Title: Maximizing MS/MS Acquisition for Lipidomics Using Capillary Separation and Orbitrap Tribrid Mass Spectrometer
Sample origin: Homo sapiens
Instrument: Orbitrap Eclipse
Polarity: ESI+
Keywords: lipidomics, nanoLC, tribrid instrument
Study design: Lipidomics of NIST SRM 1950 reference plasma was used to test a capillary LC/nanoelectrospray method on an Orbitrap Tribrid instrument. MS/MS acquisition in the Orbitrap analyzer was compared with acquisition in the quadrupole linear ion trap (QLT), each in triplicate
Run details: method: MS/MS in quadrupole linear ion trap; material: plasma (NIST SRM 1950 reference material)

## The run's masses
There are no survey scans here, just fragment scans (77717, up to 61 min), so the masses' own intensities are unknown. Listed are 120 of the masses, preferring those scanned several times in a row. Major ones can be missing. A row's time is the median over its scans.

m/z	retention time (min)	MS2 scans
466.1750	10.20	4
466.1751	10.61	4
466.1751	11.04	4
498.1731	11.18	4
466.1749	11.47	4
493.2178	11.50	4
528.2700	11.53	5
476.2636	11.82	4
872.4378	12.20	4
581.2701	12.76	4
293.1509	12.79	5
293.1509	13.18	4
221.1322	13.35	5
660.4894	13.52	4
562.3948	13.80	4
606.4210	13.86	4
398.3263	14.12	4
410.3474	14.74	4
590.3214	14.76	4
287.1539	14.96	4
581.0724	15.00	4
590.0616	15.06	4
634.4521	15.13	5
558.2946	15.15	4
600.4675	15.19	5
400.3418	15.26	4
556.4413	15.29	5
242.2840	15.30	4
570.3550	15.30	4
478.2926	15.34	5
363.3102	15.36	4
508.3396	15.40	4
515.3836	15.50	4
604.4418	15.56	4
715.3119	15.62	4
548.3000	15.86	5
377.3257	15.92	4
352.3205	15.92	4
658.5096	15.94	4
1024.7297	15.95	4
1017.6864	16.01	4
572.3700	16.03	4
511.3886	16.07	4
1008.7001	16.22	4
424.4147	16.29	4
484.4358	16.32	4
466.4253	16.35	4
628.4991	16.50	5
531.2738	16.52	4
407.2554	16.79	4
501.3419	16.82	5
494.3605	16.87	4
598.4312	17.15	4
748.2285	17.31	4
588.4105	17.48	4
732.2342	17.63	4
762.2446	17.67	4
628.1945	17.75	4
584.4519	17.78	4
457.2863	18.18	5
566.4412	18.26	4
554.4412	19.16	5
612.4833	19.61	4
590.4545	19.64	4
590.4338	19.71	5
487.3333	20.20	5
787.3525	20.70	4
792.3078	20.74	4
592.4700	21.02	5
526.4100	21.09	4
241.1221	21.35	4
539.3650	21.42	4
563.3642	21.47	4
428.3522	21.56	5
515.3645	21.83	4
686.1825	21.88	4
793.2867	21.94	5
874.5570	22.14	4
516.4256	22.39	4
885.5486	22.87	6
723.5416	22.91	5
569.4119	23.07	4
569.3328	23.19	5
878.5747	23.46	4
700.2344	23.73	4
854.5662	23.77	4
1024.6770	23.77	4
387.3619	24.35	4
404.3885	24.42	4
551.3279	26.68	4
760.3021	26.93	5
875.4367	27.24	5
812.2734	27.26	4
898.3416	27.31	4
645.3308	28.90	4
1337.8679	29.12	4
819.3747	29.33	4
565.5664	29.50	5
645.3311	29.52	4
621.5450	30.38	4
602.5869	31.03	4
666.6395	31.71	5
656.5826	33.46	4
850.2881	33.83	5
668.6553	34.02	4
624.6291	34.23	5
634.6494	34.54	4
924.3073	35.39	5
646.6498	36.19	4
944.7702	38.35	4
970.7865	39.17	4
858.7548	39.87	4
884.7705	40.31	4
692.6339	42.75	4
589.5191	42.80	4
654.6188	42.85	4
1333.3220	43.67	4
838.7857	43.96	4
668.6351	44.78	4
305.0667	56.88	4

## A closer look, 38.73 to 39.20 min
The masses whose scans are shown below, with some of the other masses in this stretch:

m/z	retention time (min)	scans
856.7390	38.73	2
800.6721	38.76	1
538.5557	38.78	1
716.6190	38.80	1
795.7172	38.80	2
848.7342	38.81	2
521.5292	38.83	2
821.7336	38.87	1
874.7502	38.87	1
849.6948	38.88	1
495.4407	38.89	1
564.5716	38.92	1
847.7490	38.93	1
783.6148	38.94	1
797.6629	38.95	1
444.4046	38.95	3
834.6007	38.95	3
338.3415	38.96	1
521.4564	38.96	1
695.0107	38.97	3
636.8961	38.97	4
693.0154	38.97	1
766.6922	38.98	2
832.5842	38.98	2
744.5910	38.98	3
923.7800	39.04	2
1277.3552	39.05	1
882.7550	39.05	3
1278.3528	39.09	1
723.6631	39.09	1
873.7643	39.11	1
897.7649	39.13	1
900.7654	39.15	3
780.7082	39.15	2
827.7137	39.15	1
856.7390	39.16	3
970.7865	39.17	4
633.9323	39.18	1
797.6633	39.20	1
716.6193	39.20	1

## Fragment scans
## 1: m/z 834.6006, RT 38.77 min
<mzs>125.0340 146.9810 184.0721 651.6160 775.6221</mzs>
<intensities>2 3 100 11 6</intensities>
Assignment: C48H85NO8P+; most likely C48H84NO8P as [M+H]+. No structure assigned. Confidence 0.91.
Assigned peaks: m/z 184.0721 C5H15NO4P+

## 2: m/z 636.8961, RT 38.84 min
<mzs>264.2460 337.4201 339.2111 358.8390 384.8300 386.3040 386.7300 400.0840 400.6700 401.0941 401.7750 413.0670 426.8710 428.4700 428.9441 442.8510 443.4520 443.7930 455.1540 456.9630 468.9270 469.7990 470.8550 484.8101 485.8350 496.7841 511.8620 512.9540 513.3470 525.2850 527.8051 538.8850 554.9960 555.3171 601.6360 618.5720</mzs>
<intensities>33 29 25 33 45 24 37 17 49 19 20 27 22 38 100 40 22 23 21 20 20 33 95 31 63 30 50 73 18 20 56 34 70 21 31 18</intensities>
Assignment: Reads as inorganic or metal-containing ion. Confidence 0.65.

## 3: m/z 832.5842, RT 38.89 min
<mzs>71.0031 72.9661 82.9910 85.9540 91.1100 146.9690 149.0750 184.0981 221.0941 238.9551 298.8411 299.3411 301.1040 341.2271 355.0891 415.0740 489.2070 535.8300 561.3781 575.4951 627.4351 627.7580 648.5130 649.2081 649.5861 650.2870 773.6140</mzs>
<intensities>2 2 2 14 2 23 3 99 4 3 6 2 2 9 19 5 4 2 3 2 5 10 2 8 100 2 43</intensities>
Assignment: C46H84NNaO8P+; most likely C46H84NO8P as [M+Na]+. No structure assigned. This scan alone may not settle the call. Confidence 0.70.

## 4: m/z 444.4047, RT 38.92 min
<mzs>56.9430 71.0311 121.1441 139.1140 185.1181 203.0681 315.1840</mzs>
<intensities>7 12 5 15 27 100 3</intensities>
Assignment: Tentative composition C26H54NO4+. Some main peaks are unassigned, so the spectrum may be mixed.

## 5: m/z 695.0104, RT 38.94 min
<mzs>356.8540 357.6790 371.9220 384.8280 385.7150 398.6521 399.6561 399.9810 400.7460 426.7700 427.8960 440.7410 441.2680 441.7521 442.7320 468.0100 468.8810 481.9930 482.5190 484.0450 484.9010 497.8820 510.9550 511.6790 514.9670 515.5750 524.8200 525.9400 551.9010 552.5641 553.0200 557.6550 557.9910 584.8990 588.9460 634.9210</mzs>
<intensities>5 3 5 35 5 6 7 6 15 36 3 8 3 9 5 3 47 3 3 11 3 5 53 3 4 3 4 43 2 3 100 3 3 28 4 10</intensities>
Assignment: Reads as inorganic or metal-containing ion. Confidence 0.65.

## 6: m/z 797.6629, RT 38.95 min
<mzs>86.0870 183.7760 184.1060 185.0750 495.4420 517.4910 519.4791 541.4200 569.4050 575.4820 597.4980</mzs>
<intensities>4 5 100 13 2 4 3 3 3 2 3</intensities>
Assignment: Tentative composition C49H90NaO6+. This ion alone may not settle the call. Confidence 0.72.

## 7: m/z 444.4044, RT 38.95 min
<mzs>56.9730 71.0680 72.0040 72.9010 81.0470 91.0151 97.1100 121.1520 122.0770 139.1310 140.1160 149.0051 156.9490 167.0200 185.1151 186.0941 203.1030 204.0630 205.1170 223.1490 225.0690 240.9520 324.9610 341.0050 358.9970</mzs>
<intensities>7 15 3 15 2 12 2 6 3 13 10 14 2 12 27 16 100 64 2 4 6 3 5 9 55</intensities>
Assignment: Tentative composition C26H54NO4+. Some main peaks are unassigned, so the spectrum may be mixed.

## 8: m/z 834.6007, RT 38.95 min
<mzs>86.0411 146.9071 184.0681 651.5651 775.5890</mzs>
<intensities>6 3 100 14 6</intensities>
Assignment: Ion formula C48H85NO8P+; adduct and structure open. Some main peaks are unassigned, so the spectrum may be mixed.

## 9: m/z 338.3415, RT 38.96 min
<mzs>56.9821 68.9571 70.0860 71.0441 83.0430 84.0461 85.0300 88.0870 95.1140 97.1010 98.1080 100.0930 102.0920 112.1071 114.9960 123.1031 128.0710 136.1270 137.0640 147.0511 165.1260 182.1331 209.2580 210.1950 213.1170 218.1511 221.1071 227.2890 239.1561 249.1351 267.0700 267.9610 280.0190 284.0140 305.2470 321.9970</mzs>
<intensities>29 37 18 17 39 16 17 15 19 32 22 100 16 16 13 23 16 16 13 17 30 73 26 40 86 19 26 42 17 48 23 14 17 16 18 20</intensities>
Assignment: Formula: undetermined. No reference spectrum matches.

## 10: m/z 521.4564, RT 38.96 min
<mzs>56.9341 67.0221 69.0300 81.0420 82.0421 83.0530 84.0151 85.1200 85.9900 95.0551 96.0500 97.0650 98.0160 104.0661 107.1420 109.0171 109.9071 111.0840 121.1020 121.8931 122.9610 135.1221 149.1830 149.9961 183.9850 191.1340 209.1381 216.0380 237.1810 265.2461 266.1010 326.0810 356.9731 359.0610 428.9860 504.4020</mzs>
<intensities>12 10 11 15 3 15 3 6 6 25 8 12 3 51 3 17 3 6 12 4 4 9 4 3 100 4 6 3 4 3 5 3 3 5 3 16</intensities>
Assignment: Tentative composition C33H61O4+. Some main peaks are unassigned, so the spectrum may be mixed.

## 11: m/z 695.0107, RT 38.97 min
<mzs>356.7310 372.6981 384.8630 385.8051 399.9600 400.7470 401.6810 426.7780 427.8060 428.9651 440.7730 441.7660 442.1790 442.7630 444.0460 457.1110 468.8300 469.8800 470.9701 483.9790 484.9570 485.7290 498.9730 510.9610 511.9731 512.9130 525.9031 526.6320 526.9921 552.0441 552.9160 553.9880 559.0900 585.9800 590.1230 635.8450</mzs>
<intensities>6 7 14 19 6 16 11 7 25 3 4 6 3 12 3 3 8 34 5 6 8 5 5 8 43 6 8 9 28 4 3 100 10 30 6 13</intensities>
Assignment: Reads as inorganic or metal-containing ion. Confidence 0.65.

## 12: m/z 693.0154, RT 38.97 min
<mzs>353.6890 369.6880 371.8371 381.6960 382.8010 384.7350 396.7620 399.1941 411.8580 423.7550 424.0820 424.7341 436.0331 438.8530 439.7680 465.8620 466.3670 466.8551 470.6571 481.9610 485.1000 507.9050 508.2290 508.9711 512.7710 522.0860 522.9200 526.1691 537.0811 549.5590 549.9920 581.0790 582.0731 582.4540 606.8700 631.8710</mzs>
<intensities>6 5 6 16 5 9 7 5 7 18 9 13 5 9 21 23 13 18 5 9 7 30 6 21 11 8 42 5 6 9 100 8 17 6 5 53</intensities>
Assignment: Reads as inorganic or metal-containing ion. Confidence 0.65.

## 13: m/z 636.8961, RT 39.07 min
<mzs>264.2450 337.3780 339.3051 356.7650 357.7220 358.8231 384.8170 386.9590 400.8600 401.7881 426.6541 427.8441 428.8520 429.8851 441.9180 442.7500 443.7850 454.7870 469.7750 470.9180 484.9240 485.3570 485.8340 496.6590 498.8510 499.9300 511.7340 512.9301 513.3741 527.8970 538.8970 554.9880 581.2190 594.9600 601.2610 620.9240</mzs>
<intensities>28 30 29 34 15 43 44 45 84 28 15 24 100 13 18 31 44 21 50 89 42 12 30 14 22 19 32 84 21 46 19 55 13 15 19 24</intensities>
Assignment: Reads as inorganic or metal-containing ion. Confidence 0.65.

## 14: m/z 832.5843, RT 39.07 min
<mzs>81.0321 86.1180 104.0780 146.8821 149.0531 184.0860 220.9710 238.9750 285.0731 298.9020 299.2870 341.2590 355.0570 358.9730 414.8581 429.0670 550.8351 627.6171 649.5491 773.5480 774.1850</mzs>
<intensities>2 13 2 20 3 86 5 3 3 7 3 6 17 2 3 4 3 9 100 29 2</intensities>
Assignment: Tentative composition C48H83NO8P+. This scan alone may not settle the call.

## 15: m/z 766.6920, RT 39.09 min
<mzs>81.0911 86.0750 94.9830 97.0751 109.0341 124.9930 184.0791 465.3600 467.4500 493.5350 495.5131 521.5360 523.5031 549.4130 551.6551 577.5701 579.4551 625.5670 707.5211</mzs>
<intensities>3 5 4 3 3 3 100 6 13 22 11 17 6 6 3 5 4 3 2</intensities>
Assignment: Tentative composition C47H92NO6+. Some main peaks are unassigned, so the spectrum may be mixed.

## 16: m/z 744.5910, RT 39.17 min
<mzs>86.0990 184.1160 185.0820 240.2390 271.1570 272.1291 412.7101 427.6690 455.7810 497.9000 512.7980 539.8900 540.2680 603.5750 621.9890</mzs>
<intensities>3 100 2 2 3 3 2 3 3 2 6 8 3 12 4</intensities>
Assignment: Tentative composition C42H83NO7P+. Some main peaks are unassigned, so the spectrum may be mixed.

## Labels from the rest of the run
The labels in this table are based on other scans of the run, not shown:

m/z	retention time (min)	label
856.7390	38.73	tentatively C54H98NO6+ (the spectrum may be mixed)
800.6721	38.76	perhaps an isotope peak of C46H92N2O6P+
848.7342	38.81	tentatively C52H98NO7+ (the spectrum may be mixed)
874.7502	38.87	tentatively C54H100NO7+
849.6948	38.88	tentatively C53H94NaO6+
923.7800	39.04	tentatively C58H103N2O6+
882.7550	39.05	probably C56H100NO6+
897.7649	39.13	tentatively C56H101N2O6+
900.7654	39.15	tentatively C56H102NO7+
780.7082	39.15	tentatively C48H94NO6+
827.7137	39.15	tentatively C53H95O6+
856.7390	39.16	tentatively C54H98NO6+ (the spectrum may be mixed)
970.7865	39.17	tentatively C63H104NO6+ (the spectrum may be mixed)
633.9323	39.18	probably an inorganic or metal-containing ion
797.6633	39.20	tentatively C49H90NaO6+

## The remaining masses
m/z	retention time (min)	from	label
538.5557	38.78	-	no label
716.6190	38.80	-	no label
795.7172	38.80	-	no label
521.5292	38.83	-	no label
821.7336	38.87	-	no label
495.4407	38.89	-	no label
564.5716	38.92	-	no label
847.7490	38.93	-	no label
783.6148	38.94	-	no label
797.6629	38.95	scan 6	tentatively C49H90NaO6+
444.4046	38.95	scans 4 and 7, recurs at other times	tentatively C26H54NO4+ (the spectrum may be mixed) (perhaps background, or a peak's tail)
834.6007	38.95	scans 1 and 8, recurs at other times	probably C48H84NO8P [M+H]+ (perhaps background, or a peak's tail)
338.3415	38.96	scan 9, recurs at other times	no label (perhaps background, or a peak's tail)
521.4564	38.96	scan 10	tentatively C33H61O4+ (the spectrum may be mixed)
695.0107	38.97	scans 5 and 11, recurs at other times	probably an inorganic or metal-containing ion (perhaps background, or a peak's tail)
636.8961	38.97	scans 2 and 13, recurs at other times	probably an inorganic or metal-containing ion (perhaps background, or a peak's tail)
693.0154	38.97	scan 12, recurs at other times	probably an inorganic or metal-containing ion (perhaps background, or a peak's tail)
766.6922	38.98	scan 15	tentatively C47H92NO6+ (the spectrum may be mixed)
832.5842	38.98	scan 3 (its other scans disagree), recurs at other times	probably C46H84NO8P [M+Na]+ (perhaps background, or a peak's tail)
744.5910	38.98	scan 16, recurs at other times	tentatively C42H83NO7P+ (the spectrum may be mixed) (perhaps background, or a peak's tail)
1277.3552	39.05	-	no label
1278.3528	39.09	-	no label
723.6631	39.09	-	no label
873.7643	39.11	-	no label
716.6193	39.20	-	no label